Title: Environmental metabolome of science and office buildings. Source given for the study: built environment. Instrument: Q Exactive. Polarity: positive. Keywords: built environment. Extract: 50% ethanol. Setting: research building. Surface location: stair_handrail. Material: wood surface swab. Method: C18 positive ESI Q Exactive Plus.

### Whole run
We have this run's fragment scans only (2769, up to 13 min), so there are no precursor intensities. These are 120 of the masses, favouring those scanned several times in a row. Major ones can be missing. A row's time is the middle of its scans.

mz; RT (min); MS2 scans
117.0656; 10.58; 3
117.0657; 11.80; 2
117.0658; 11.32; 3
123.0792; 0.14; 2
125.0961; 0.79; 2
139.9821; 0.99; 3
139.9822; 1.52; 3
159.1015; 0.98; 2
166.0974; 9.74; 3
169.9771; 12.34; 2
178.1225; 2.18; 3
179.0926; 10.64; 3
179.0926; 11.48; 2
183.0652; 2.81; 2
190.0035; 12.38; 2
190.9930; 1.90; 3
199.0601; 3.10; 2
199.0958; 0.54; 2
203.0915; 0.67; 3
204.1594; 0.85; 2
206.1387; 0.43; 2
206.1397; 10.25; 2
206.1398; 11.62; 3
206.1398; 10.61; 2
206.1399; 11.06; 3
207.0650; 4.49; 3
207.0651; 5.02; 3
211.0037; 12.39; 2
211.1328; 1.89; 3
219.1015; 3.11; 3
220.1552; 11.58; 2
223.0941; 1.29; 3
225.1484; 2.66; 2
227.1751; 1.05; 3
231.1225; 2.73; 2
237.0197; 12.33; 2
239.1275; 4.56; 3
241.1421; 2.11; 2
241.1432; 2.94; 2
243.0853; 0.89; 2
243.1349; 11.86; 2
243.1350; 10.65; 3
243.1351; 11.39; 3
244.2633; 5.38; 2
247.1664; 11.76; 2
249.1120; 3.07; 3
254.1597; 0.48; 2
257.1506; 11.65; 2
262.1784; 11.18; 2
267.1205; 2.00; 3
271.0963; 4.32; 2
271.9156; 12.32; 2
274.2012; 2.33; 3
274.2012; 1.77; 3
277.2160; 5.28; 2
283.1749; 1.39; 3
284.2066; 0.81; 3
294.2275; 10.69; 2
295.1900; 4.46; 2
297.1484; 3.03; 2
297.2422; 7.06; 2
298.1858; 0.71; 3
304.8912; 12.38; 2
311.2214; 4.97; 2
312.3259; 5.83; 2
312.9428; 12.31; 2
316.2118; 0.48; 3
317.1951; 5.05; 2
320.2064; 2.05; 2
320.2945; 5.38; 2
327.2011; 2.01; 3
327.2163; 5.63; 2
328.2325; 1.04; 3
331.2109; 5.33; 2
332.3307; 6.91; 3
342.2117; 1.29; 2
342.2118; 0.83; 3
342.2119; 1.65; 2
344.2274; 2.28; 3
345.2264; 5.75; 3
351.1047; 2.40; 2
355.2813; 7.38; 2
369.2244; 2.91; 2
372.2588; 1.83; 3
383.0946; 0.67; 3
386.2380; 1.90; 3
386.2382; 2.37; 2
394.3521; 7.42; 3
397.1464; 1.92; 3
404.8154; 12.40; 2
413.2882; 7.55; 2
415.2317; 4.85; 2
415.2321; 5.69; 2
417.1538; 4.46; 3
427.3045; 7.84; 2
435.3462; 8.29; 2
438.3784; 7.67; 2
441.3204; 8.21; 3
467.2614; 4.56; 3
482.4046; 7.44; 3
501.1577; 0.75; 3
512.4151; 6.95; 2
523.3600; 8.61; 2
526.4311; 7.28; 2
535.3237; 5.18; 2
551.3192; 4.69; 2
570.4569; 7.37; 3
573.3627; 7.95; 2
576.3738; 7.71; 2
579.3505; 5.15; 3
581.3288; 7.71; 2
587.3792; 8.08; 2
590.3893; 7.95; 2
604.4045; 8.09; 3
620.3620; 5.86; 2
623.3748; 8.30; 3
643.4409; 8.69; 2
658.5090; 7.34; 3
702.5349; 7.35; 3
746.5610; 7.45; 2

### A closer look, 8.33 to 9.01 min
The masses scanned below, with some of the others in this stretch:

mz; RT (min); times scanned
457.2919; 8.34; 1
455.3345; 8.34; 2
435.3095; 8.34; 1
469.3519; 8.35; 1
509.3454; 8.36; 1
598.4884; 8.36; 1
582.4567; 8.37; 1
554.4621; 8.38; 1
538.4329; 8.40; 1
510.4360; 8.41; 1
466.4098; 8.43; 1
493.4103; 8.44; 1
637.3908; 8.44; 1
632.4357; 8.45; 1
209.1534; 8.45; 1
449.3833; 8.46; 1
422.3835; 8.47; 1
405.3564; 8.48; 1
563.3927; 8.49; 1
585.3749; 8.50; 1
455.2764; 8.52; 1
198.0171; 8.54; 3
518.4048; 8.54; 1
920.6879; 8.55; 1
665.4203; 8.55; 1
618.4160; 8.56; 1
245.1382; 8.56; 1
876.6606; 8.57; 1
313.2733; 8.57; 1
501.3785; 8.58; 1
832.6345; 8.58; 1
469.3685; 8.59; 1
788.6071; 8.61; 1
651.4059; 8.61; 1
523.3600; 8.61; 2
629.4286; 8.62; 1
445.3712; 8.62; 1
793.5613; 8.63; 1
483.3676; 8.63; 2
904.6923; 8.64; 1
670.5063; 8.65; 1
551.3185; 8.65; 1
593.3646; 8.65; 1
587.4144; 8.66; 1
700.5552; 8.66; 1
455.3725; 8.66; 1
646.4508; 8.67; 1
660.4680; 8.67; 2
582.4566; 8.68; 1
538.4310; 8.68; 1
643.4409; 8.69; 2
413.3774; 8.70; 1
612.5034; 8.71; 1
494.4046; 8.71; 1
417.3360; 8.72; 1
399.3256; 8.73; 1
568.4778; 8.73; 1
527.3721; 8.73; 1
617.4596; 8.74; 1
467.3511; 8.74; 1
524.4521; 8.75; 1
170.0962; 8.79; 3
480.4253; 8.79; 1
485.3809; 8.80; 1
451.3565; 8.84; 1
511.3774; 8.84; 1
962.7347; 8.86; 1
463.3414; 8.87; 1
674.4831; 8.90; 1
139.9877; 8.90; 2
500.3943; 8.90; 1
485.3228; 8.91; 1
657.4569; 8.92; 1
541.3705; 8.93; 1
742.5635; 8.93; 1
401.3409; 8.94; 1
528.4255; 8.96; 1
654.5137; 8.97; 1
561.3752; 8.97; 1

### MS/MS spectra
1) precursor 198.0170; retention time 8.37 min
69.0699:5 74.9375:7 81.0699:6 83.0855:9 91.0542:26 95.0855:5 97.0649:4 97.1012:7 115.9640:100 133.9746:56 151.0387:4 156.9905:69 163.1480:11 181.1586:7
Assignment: Unknown.

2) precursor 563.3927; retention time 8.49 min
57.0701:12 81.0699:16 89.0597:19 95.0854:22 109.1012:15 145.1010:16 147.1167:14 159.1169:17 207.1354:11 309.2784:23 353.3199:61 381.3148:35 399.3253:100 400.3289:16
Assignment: Tentative composition C25H59N2O9S+. This ion alone may not settle the call.

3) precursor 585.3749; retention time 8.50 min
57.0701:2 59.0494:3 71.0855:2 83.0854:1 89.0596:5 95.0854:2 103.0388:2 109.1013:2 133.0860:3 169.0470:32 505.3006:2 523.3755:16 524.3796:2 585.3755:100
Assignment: Small ions: 133.0860 C6H13O3+, 109.1013 C8H13+, 103.0388 C4H7O3+, 95.0854 C7H11+, 89.0596 C4H9O2+, 71.0855 C5H11+, 59.0494 C3H7O+, 57.0701 C4H9+. Ranked ion formulas (unconfirmed): C33H54NaO7+, score 0.18.

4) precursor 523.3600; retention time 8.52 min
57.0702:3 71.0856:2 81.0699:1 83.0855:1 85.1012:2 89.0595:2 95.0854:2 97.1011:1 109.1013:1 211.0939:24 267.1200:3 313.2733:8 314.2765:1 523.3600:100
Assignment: Tentative composition C28H52NaO7+.
Peaks: 57.0702 = C4H9+; 71.0856 = C5H11+; 81.0699 = C6H9+; 83.0855 = C6H11+; 85.1012 = C6H13+; 95.0854 = C7H11+; 97.1011 = C7H13+; 109.1013 = C8H13+; 211.0939 = C9H16NaO4+; 267.1200 = C12H20NaO5+; 313.2733 = C19H37O3+; 523.3600 = precursor

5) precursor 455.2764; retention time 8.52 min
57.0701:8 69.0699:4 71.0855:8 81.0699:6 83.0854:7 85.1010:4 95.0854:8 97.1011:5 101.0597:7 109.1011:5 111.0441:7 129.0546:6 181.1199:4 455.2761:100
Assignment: C26H40NaO5+; most likely C26H40O5 as [M+Na]+. No structure assigned.
Peaks: 57.0701 = C4H9+; 69.0699 = C5H9+; 71.0855 = C5H11+; 81.0699 = C6H9+; 83.0854 = C6H11+; 85.1010 = C6H13+; 95.0854 = C7H11+; 97.1011 = C7H13+; 101.0597 = C5H9O2+; 109.1011 = C8H13+; 111.0441 = C6H7O2+; 129.0546 = C6H9O3+; 181.1199 = C9H18NaO2+; 455.2761 = precursor

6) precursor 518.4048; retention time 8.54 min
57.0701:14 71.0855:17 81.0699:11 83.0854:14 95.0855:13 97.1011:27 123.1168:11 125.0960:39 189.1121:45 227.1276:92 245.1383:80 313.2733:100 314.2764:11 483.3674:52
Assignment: Tentative composition C28H56NO7+.
Peaks: 57.0701 = C4H9+; 71.0855 = C5H11+; 81.0699 = C6H9+; 83.0854 = C6H11+; 95.0855 = C7H11+; 97.1011 = C7H13+; 123.1168 = C9H15+; 125.0960 = C8H13O+; 189.1121 = C9H17O4+; 227.1276 = C12H19O4+; 245.1383 = C12H21O5+; 313.2733 = C19H37O3+; 483.3674 = C28H51O6+ (H2O + NH3 lost)

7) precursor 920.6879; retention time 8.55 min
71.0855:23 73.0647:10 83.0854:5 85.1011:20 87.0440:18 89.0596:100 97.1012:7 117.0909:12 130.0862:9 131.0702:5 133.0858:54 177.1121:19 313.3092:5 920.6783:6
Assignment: [M+NH4]+ of C46H94O16; a weak lead is CCCCCCCCCCCCCCCCOCCOCCOCCOCCOCCOCCOCCOCCOCCOCCOCCOCCOCCOCCOCCO or something close to it. Likely class: Organooxygen compounds.
Peaks: 71.0855 = C5H11+; 73.0647 = C4H9O+; 83.0854 = C6H11+; 85.1011 = C6H13+; 87.0440 = C4H7O2+; 89.0596 = C4H9O2+; 97.1012 = C7H13+; 117.0909 = C6H13O2+; 131.0702 = C6H11O3+; 133.0858 = C6H13O3+; 177.1121 = C8H17O4+; 313.3092 = C20H41O2+; 920.6783 = precursor
Ranked candidates for C46H94O16 [M+NH4]+: CCCCCCCCCCCCCCCCOCCOCCOCCOCCOCCOCCOCCOCCOCCOCCOCCOCCOCCOCCOCCO: 0.37; something else: 0.63

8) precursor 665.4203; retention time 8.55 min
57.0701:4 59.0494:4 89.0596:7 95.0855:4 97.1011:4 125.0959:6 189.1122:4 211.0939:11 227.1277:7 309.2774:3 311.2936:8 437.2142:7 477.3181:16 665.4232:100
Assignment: Tentative composition C35H62NaO10+.
Peaks: 57.0701 = C4H9+; 59.0494 = C3H7O+; 95.0855 = C7H11+; 97.1011 = C7H13+; 125.0959 = C8H13O+; 189.1122 = C9H17O4+; 211.0939 = C9H16NaO4+; 227.1277 = C12H19O4+; 311.2936 = C20H39O2+; 437.2142 = C21H34NaO8+; 477.3181 = C26H46NaO6+; 665.4232 = precursor

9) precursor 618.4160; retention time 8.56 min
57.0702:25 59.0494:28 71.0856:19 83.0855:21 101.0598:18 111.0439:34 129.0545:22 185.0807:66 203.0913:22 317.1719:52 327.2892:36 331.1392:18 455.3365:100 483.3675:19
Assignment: Small ions: 129.0545 C6H9O3+, 111.0439 C6H7O2+, 101.0598 C5H9O2+, 83.0855 C6H11+, 71.0856 C5H11+, 59.0494 C3H7O+, 57.0702 C4H9+.

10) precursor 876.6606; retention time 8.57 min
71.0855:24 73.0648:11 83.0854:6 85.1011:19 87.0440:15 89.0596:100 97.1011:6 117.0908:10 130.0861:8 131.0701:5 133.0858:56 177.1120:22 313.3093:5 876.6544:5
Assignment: [M+NH4]+ of C44H90O15; a weak lead is CCCCCCCCCCCCCCCCOCCOCCOCCOCCOCCOCCOCCOCCOCCOCCOCCOCCOCCOCCO or something close to it.
Peaks: 71.0855 = C5H11+; 73.0648 = C4H9O+; 83.0854 = C6H11+; 85.1011 = C6H13+; 87.0440 = C4H7O2+; 89.0596 = C4H9O2+; 97.1011 = C7H13+; 117.0908 = C6H13O2+; 131.0701 = C6H11O3+; 133.0858 = C6H13O3+; 177.1120 = C8H17O4+; 313.3093 = C20H41O2+; 876.6544 = precursor
Ranked candidates for C44H90O15 [M+NH4]+: CCCCCCCCCCCCCCCCOCCOCCOCCOCCOCCOCCOCCOCCOCCOCCOCCOCCOCCOCCO: 0.43; something else: 0.57

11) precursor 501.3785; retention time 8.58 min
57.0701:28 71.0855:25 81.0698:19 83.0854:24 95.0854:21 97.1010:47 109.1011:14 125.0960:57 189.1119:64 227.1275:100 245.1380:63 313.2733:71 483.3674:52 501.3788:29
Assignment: Tentative composition C28H53O7+.
Peaks: 57.0701 = C4H9+; 71.0855 = C5H11+; 81.0698 = C6H9+; 83.0854 = C6H11+; 95.0854 = C7H11+; 97.1010 = C7H13+; 109.1011 = C8H13+; 125.0960 = C8H13O+; 189.1119 = C9H17O4+; 227.1275 = C12H19O4+; 245.1380 = C12H21O5+; 313.2733 = C19H37O3+; 483.3674 = C28H51O6+ (H2O lost); 501.3788 = precursor

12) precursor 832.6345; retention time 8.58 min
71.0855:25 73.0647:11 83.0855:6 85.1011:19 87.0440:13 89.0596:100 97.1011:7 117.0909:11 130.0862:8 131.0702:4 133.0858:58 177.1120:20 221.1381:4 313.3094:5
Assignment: [M+NH4]+ of C42H86O14; a weak lead is CCCCCCCCCCCCCCCCOCCOCCOCCOCCOCCOCCOCCOCCOCCOCCOCCOCCOCCO or something close to it.
Peaks: 71.0855 = C5H11+; 73.0647 = C4H9O+; 83.0855 = C6H11+; 85.1011 = C6H13+; 87.0440 = C4H7O2+; 89.0596 = C4H9O2+; 97.1011 = C7H13+; 117.0909 = C6H13O2+; 131.0702 = C6H11O3+; 133.0858 = C6H13O3+; 177.1120 = C8H17O4+; 221.1381 = C10H21O5+; 313.3094 = C20H41O2+

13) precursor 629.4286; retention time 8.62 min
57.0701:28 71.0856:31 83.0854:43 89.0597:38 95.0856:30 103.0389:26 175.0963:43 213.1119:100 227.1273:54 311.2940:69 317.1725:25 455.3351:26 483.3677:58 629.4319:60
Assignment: Best formula C33H61N2O7P as [M+H]+; not identified further.
Peaks: 57.0701 = C4H9+; 71.0856 = C5H11+; 83.0854 = C6H11+; 95.0856 = C7H11+; 103.0389 = C4H7O3+; 175.0963 = C8H15O4+; 213.1119 = C11H17O4+; 227.1273 = C12H19O4+; 311.2940 = C20H39O2+; 317.1725 = C12H30O7P+; 629.4319 = precursor

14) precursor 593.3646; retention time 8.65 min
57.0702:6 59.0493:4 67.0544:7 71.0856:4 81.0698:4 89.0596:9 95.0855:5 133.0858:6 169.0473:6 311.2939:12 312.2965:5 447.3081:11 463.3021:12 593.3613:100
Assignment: Mass differences fit C6H10O4 to 447.3081. Small ions: 133.0858 C6H13O3+, 95.0855 C7H11+, 89.0596 C4H9O2+, 81.0698 C6H9+, 71.0856 C5H11+, 67.0544 C5H7+, 59.0493 C3H7O+, 57.0702 C4H9+.

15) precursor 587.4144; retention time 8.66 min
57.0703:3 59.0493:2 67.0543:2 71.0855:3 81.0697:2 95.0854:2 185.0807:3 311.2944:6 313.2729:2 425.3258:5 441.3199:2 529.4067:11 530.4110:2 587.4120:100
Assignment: Tentative composition C30H60NaO9+. This ion alone may not settle the call.
Peaks: 57.0703 = C4H9+; 59.0493 = C3H7O+; 67.0543 = C5H7+; 71.0855 = C5H11+; 81.0697 = C6H9+; 95.0854 = C7H11+; 185.0807 = C9H13O4+; 311.2944 = C20H39O2+; 313.2729 = C19H37O3+; 529.4067 = C28H58NaO7+ (C2H2O2 lost); 587.4120 = precursor

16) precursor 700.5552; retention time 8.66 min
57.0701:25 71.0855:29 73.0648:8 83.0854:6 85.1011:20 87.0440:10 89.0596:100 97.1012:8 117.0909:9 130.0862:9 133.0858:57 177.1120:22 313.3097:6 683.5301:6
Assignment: [M+NH4]+ of C36H74O11; a weak lead is CCCCCCCCCCCCCCCCOCCOCCOCCOCCOCCOCCOCCOCCOCCOCCO or something close to it. Likely class: Organooxygen compounds.
Peaks: 57.0701 = C4H9+; 71.0855 = C5H11+; 73.0648 = C4H9O+; 83.0854 = C6H11+; 85.1011 = C6H13+; 87.0440 = C4H7O2+; 89.0596 = C4H9O2+; 97.1012 = C7H13+; 117.0909 = C6H13O2+; 133.0858 = C6H13O3+; 177.1120 = C8H17O4+; 313.3097 = C20H41O2+; 683.5301 = C36H75O11+ (NH3 lost)
Ranked candidates for C36H74O11 [M+NH4]+: CCCCCCCCCCCCCCCCOCCOCCOCCOCCOCCOCCOCCOCCOCCOCCO: 0.40; something else: 0.60

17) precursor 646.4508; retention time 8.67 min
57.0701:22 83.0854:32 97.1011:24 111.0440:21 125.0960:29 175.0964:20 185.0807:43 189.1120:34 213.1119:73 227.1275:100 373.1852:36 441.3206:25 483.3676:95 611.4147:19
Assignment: Tentative composition C34H64NO10+.
Peaks: 57.0701 = C4H9+; 83.0854 = C6H11+; 97.1011 = C7H13+; 111.0440 = C6H7O2+; 125.0960 = C8H13O+; 175.0964 = C8H15O4+; 185.0807 = C9H13O4+; 189.1120 = C9H17O4+; 213.1119 = C11H17O4+; 227.1275 = C12H19O4+; 373.1852 = C18H29O8+; 441.3206 = C25H45O6+; 483.3676 = C28H51O6+; 611.4147 = C34H59O9+ (H2O + NH3 lost)

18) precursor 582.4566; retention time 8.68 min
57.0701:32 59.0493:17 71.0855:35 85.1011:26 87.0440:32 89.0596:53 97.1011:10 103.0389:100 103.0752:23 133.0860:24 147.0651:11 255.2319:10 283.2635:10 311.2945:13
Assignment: [M+NH4]+ of C30H60O9; a weak lead is CCCCCCCCCCCCCCCCOCCOCCOCCOCCOCCOCCOCC(=O)O or something close to it. Likely class: Carboxylic acids and derivatives.
Peaks: 57.0701 = C4H9+; 59.0493 = C3H7O+; 71.0855 = C5H11+; 85.1011 = C6H13+; 87.0440 = C4H7O2+; 89.0596 = C4H9O2+; 97.1011 = C7H13+; 103.0389 = C4H7O3+; 103.0752 = C5H11O2+; 133.0860 = C6H13O3+; 147.0651 = C6H11O4+; 255.2319 = C16H31O2+; 283.2635 = C18H35O2+; 311.2945 = C20H39O2+

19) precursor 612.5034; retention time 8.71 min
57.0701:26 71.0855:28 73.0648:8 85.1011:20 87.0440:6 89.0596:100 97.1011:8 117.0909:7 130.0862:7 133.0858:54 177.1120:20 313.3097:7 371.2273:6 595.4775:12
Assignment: [M+NH4]+ of C32H66O9; a weak lead is CCCCCCCCCCCCOCCOCCOCCOCCOCCOCCOCCOCCOCCCC or something close to it. Likely class: Organooxygen compounds.
Peaks: 57.0701 = C4H9+; 71.0855 = C5H11+; 73.0648 = C4H9O+; 85.1011 = C6H13+; 87.0440 = C4H7O2+; 97.1011 = C7H13+; 117.0909 = C6H13O2+; 313.3097 = C20H41O2+; 371.2273 = C16H35O9+; 595.4775 = C32H67O9+ (NH3 lost)

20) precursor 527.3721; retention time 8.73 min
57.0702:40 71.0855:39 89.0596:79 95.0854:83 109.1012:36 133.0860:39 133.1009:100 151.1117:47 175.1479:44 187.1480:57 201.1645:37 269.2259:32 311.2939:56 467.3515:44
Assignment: Ion formula C33H51O5+; adduct and structure open. A better scan would help confirm this.
Peaks: 57.0702 = C4H9+; 71.0855 = C5H11+; 95.0854 = C7H11+; 109.1012 = C8H13+; 133.1009 = C10H13+; 151.1117 = C10H15O+; 175.1479 = C13H19+; 187.1480 = C14H19+; 201.1645 = C15H21+; 269.2259 = C20H29+; 311.2939 = C20H39O2+; 467.3515 = C31H47O3+ (C2H4O2 lost)

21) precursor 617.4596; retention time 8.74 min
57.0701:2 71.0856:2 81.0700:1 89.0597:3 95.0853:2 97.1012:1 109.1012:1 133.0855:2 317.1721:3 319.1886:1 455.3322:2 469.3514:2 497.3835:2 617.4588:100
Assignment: Comes out with scan 19, and together they fit one molecule, C32H66O9, as [M+NH4]+ there and [M+Na]+ here. So this ion is probably C32H66NaO9+.
Peaks: 57.0701 = C4H9+; 71.0856 = C5H11+; 81.0700 = C6H9+; 95.0853 = C7H11+; 97.1012 = C7H13+; 109.1012 = C8H13+; 497.3835 = C29H53O6+; 617.4588 = precursor
Ranked candidates for C32H66O9 [M+Na]+: CCCCCCCCCCCCCCCCOCCOCCOCCOCCOCCOCCOCCOCCO: 0.14; something else: 0.86

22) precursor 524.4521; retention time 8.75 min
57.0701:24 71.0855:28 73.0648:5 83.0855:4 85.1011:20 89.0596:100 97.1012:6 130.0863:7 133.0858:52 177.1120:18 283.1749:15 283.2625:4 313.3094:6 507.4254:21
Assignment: [M+NH4]+ of C28H58O7; a weak lead is CCCCCCCCCCCCCCCCOCCOCCOCCOCCOCCOCCO or something close to it.
Peaks: 57.0701 = C4H9+; 71.0855 = C5H11+; 73.0648 = C4H9O+; 83.0855 = C6H11+; 85.1011 = C6H13+; 97.1012 = C7H13+; 283.1749 = C12H27O7+; 507.4254 = C28H59O7+ (NH3 lost)

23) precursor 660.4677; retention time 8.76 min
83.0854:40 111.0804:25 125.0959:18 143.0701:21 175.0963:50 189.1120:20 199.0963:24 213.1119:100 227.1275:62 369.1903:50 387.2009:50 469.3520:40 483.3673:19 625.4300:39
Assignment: Tentative composition C35H66NO10+.
Peaks: 83.0854 = C6H11+; 111.0804 = C7H11O+; 125.0959 = C8H13O+; 143.0701 = C7H11O3+; 175.0963 = C8H15O4+; 189.1120 = C9H17O4+; 199.0963 = C10H15O4+; 213.1119 = C11H17O4+; 227.1275 = C12H19O4+; 387.2009 = C19H31O8+; 469.3520 = C27H49O6+; 483.3673 = C28H51O6+; 625.4300 = C35H61O9+ (H2O + NH3 lost)

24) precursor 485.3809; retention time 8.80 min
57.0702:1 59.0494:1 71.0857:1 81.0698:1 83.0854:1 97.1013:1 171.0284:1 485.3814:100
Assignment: [M+Na]+ of C26H54O6; a weak lead is 2-[2-[2-[2-(2-hexadecoxyethoxy)ethoxy]ethoxy]ethoxy]ethanol, CCCCCCCCCCCCCCCCOCCOCCOCCOCCOCCO or something close to it. This ion alone may not settle the call.
Peaks: 57.0702 = C4H9+; 59.0494 = C3H7O+; 71.0857 = C5H11+; 81.0698 = C6H9+; 83.0854 = C6H11+; 97.1013 = C7H13+; 485.3814 = precursor

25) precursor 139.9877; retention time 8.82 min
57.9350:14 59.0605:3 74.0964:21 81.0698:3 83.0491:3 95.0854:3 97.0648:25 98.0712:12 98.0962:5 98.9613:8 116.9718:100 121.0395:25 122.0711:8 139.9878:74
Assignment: Likely inorganic or metal-containing ion. A better scan would help confirm this.

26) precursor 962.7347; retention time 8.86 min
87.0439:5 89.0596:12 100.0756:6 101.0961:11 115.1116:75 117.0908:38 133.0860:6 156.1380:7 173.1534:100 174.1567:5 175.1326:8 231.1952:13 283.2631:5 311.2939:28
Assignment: Tentative composition C49H104NO16+.
Peaks: 87.0439 = C4H7O2+; 89.0596 = C4H9O2+; 101.0961 = C6H13O+; 115.1116 = C7H15O+; 117.0908 = C6H13O2+; 133.0860 = C6H13O3+; 156.1380 = C9H18NO+; 173.1534 = C10H21O2+; 175.1326 = C9H19O3+; 231.1952 = C13H27O3+; 283.2631 = C18H35O2+; 311.2939 = C20H39O2+
Ranked candidates for C49H100O16 [M+NH4]+: CCCCOCC(C)OCC(C)OCC(C)OCC(C)OCC(C)OCC(C)OCC(C)OCC(C)OCC(C)OCC(C)OCC(C)OCC(C)OCC(C)OCC(C)OCC(C)O (in silico): 0.13; something else: 0.87

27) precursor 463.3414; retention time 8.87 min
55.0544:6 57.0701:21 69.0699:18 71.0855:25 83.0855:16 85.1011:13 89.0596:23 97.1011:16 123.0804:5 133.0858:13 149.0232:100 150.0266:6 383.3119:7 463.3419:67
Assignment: Tentative composition C28H47O5+. The call may need more than this one scan.
Peaks: 55.0544 = C4H7+; 57.0701 = C4H9+; 69.0699 = C5H9+; 71.0855 = C5H11+; 83.0855 = C6H11+; 85.1011 = C6H13+; 97.1011 = C7H13+; 123.0804 = C8H11O+; 149.0232 = C8H5O3+; 463.3419 = precursor

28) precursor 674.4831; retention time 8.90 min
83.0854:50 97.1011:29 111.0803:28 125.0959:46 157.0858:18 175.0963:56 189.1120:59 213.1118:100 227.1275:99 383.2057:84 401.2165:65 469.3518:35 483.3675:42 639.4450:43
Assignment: Tentative composition C36H68NO10+.
Peaks: 83.0854 = C6H11+; 97.1011 = C7H13+; 111.0803 = C7H11O+; 125.0959 = C8H13O+; 157.0858 = C8H13O3+; 175.0963 = C8H15O4+; 189.1120 = C9H17O4+; 213.1118 = C11H17O4+; 227.1275 = C12H19O4+; 401.2165 = C20H33O8+; 469.3518 = C27H49O6+; 483.3675 = C28H51O6+; 639.4450 = C36H63O9+ (H2O + NH3 lost)

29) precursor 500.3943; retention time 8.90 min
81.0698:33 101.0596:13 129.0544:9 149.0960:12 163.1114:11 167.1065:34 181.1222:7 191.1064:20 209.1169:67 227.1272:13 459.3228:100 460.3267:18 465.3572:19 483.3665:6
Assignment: C28H54NO6+; most likely C28H50O6 as [M+NH4]+. No structure assigned.
Peaks: 81.0698 = C6H9+; 101.0596 = C5H9O2+; 129.0544 = C6H9O3+; 149.0960 = C10H13O+; 163.1114 = C11H15O+; 167.1065 = C10H15O2+; 181.1222 = C11H17O2+; 191.1064 = C12H15O2+; 209.1169 = C12H17O3+; 227.1272 = C12H19O4+; 465.3572 = C28H49O5+ (H2O + NH3 lost); 483.3665 = C28H51O6+ (NH3 lost)

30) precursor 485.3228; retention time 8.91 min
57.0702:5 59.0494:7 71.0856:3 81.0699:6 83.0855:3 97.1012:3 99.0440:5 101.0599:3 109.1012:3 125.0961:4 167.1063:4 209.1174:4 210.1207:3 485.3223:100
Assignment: Tentative composition C28H46NaO5+. This ion alone may not settle the call.
Peaks: 57.0702 = C4H9+; 59.0494 = C3H7O+; 71.0856 = C5H11+; 81.0699 = C6H9+; 83.0855 = C6H11+; 97.1012 = C7H13+; 99.0440 = C5H7O2+; 101.0599 = C5H9O2+; 109.1012 = C8H13+; 125.0961 = C8H13O+; 167.1063 = C10H15O2+; 209.1174 = C12H17O3+; 485.3223 = precursor

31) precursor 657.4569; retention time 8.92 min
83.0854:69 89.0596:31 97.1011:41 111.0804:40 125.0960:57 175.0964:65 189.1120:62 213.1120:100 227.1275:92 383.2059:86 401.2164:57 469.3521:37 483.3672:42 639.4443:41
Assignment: Tentative composition C36H65O10+.
Peaks: 83.0854 = C6H11+; 97.1011 = C7H13+; 111.0804 = C7H11O+; 125.0960 = C8H13O+; 175.0964 = C8H15O4+; 189.1120 = C9H17O4+; 213.1120 = C11H17O4+; 227.1275 = C12H19O4+; 383.2059 = C20H31O7+; 401.2164 = C20H33O8+; 469.3521 = C27H49O6+; 483.3672 = C28H51O6+; 639.4443 = C36H63O9+ (H2O lost)

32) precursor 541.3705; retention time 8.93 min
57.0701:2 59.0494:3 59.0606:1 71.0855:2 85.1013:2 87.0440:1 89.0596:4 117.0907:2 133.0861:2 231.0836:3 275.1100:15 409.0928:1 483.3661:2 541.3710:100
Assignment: [M+Na]+ of C28H54O8; probably CCCCCCCCCCCCCCCCCC(=O)OCCOCCOCCOCCOCC(=O)O or a near isomer.
Peaks: 57.0701 = C4H9+; 59.0494 = C3H7O+; 71.0855 = C5H11+; 85.1013 = C6H13+; 87.0440 = C4H7O2+; 117.0907 = C6H13O2+; 231.0836 = C8H16NaO6+; 275.1100 = C10H20NaO7+; 541.3710 = precursor

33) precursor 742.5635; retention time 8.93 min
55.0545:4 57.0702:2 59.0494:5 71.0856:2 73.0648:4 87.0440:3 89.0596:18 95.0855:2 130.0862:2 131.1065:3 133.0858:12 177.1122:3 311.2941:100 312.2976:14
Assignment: [M+NH4]+ of C38H76O12; a weak lead is CCCCCCCCCCCCCCCCCC(=O)OCCOCCOCCOCCOCCOCCOCCOCCOCCOCCO or something close to it. Likely class: Fatty Acyls.
Peaks: 55.0545 = C4H7+; 59.0494 = C3H7O+; 73.0648 = C4H9O+; 89.0596 = C4H9O2+; 133.0858 = C6H13O3+; 311.2941 = C20H39O2+

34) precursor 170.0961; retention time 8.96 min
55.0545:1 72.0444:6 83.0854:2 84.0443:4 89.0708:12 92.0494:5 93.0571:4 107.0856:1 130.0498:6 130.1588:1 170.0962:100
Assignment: Ion formula C12H12N+; adduct and structure open. Possibly formed in the source.

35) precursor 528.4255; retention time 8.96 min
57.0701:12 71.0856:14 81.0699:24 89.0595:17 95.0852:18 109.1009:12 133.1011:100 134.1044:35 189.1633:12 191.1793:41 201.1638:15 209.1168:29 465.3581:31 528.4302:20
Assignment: C30H58NO6+; most likely C30H54O6 as [M+NH4]+. No structure assigned.
Peaks: 57.0701 = C4H9+; 71.0856 = C5H11+; 81.0699 = C6H9+; 95.0852 = C7H11+; 109.1009 = C8H13+; 133.1011 = C10H13+; 189.1633 = C14H21+; 191.1793 = C14H23+; 201.1638 = C15H21+; 209.1168 = C12H17O3+; 465.3581 = C28H49O5+; 528.4302 = precursor

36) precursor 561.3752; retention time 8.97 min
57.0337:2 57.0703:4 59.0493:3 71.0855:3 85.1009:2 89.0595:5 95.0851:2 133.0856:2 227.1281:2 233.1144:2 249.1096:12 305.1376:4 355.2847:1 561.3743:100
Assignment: C31H54NaO7+; most likely C31H54O7 as [M+Na]+. No structure assigned. Likely class: Glycerolipids. This ion alone may not settle the call.
Peaks: 57.0337 = C3H5O+; 57.0703 = C4H9+; 59.0493 = C3H7O+; 71.0855 = C5H11+; 85.1009 = C6H13+; 95.0851 = C7H11+; 227.1281 = C12H19O4+; 233.1144 = C12H18NaO3+; 249.1096 = C12H18NaO4+; 305.1376 = C17H21O5+; 355.2847 = C21H39O4+; 561.3743 = precursor

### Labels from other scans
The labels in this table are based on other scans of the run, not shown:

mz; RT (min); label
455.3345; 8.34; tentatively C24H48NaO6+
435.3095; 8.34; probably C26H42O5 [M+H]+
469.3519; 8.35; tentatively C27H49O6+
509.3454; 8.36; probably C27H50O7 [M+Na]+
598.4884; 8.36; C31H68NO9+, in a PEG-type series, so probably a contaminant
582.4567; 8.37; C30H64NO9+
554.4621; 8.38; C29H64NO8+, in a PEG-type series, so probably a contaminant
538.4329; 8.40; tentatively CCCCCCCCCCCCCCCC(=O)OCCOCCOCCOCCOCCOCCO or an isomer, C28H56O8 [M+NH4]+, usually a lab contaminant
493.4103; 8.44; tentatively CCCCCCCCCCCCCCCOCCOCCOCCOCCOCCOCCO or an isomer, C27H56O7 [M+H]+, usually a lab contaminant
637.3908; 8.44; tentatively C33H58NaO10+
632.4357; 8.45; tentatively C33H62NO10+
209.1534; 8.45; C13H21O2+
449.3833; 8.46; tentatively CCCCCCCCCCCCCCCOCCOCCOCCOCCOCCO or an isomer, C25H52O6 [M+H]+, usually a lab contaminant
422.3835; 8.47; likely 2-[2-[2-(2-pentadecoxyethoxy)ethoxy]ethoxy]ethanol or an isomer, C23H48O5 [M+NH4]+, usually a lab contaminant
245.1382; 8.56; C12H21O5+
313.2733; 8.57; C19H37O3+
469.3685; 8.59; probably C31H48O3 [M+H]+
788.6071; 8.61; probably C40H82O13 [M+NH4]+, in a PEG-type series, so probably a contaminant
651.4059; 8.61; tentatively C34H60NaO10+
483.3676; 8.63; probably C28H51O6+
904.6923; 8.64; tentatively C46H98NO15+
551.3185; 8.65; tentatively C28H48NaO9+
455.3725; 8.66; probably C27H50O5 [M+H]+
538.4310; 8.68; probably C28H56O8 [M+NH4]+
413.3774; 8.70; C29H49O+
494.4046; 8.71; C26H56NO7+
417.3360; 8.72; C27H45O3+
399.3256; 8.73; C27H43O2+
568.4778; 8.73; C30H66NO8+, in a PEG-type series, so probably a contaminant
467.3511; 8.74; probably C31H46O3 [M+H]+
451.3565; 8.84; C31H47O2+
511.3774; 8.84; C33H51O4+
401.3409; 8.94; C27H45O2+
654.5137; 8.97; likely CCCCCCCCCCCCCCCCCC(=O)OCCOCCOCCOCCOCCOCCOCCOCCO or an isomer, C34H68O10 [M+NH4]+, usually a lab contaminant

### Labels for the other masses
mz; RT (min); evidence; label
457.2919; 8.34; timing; probably [M+Na]+ of the molecule that gives 435.3095 (C26H42O5)
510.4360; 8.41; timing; probably [M+NH4]+ of the molecule that gives 493.4103 (tentatively CCCCCCCCCCCCCCCOCCOCCOCCOCCOCCOCCO or an isomer), usually a lab contaminant
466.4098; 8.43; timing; probably [M+NH4]+ of the molecule that gives 449.3833 (tentatively CCCCCCCCCCCCCCCOCCOCCOCCOCCOCCO or an isomer), usually a lab contaminant
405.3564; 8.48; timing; probably [M+H]+ of the molecule that gives 422.3835 (C23H48O5), usually a lab contaminant
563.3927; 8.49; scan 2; tentatively C25H59N2O9S+
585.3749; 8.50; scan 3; unknown
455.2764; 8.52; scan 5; probably C26H40O5 [M+Na]+
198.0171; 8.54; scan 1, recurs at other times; unknown (perhaps background, or a peak's tail)
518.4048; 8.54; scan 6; tentatively C28H56NO7+
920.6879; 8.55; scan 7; tentatively CCCCCCCCCCCCCCCCOCCOCCOCCOCCOCCOCCOCCOCCOCCOCCOCCOCCOCCOCCOCCO or an isomer, C46H94O16 [M+NH4]+, usually a lab contaminant
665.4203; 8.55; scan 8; tentatively C35H62NaO10+
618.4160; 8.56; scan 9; unknown
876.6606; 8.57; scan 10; tentatively CCCCCCCCCCCCCCCCOCCOCCOCCOCCOCCOCCOCCOCCOCCOCCOCCOCCOCCOCCO or an isomer, C44H90O15 [M+NH4]+, usually a lab contaminant
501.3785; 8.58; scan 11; tentatively C28H53O7+
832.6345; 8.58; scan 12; tentatively CCCCCCCCCCCCCCCCOCCOCCOCCOCCOCCOCCOCCOCCOCCOCCOCCOCCOCCO or an isomer, C42H86O14 [M+NH4]+, usually a lab contaminant
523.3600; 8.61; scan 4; tentatively C28H52NaO7+
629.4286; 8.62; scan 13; probably C33H61N2O7P [M+H]+
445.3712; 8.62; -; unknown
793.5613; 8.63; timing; probably [M+Na]+ of the molecule that gives 788.6071 (C40H82O13), in a PEG-type series, so probably a contaminant
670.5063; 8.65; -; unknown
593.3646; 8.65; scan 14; unknown
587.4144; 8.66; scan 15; tentatively C30H60NaO9+
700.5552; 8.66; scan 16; tentatively CCCCCCCCCCCCCCCCOCCOCCOCCOCCOCCOCCOCCOCCOCCOCCO or an isomer, C36H74O11 [M+NH4]+, usually a lab contaminant
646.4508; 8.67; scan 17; tentatively C34H64NO10+
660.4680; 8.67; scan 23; tentatively C35H66NO10+
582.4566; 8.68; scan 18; tentatively CCCCCCCCCCCCCCCCOCCOCCOCCOCCOCCOCCOCC(=O)O or an isomer, C30H60O9 [M+NH4]+, usually a lab contaminant
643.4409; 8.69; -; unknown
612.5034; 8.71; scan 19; tentatively CCCCCCCCCCCCOCCOCCOCCOCCOCCOCCOCCOCCOCCCC or an isomer, C32H66O9 [M+NH4]+, usually a lab contaminant
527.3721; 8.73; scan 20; probably C33H51O5+
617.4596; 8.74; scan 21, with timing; probably [M+Na]+ of the molecule that gives 612.5034 (tentatively CCCCCCCCCCCCOCCOCCOCCOCCOCCOCCOCCOCCOCCCC or an isomer), usually a lab contaminant
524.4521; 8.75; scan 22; tentatively CCCCCCCCCCCCCCCCOCCOCCOCCOCCOCCOCCO or an isomer, C28H58O7 [M+NH4]+, usually a lab contaminant
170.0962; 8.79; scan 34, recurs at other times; probably C12H12N+ (perhaps background, or a peak's tail)
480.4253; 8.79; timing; probably [M+NH4]+ of the molecule that gives 485.3809 (C26H54O6), usually a lab contaminant
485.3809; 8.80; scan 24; tentatively 2-[2-[2-[2-(2-hexadecoxyethoxy)ethoxy]ethoxy]ethoxy]ethanol or an isomer, C26H54O6 [M+Na]+, usually a lab contaminant
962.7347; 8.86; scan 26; tentatively C49H104NO16+
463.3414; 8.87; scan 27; tentatively C28H47O5+
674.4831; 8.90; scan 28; tentatively C36H68NO10+
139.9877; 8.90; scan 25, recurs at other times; probably an inorganic or metal-containing ion (perhaps background, or a peak's tail)
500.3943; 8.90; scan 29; probably C28H50O6 [M+NH4]+
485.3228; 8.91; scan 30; tentatively C28H46NaO5+
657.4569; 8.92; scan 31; tentatively C36H65O10+
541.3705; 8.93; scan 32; likely CCCCCCCCCCCCCCCCCC(=O)OCCOCCOCCOCCOCC(=O)O or an isomer, C28H54O8 [M+Na]+, usually a lab contaminant
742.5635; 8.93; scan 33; tentatively CCCCCCCCCCCCCCCCCC(=O)OCCOCCOCCOCCOCCOCCOCCOCCOCCOCCO or an isomer, C38H76O12 [M+NH4]+, usually a lab contaminant
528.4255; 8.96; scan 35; probably C30H54O6 [M+NH4]+
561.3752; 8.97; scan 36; probably C31H54O7 [M+Na]+

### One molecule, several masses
- At 8.34 min, 2 masses probably come from one molecule, C26H42O5: 435.3095 [M+H]+ and 457.2919 [M+Na]+.
- At 8.44 min, 2 masses probably come from one molecule, tentatively CCCCCCCCCCCCCCCOCCOCCOCCOCCOCCOCCO or an isomer (C27H56O7), usually a lab contaminant: 493.4103 [M+H]+ and 510.4360 [M+NH4]+.
- At 8.46 min, 2 masses probably come from one molecule, tentatively CCCCCCCCCCCCCCCOCCOCCOCCOCCOCCO or an isomer (C25H52O6), usually a lab contaminant: 449.3833 [M+H]+ and 466.4098 [M+NH4]+.
- At 8.47 min, 2 masses probably come from one molecule, likely 2-[2-[2-(2-pentadecoxyethoxy)ethoxy]ethoxy]ethanol or an isomer (C23H48O5), usually a lab contaminant: 422.3835 [M+NH4]+ and 405.3564 [M+H]+.
- At 8.61 min, 2 masses probably come from one molecule, C40H82O13, in a PEG-type series, so probably a contaminant: 788.6071 [M+NH4]+ and 793.5613 [M+Na]+.
- At 8.71 min, 2 masses probably come from one molecule, tentatively CCCCCCCCCCCCOCCOCCOCCOCCOCCOCCOCCOCCOCCCC or an isomer (C32H66O9), usually a lab contaminant: 612.5034 [M+NH4]+ and 617.4596 [M+Na]+.
- At 8.80 min, 2 masses probably come from one molecule, tentatively 2-[2-[2-[2-(2-hexadecoxyethoxy)ethoxy]ethoxy]ethoxy]ethanol or an isomer (C26H54O6), usually a lab contaminant: 485.3809 [M+Na]+ and 480.4253 [M+NH4]+.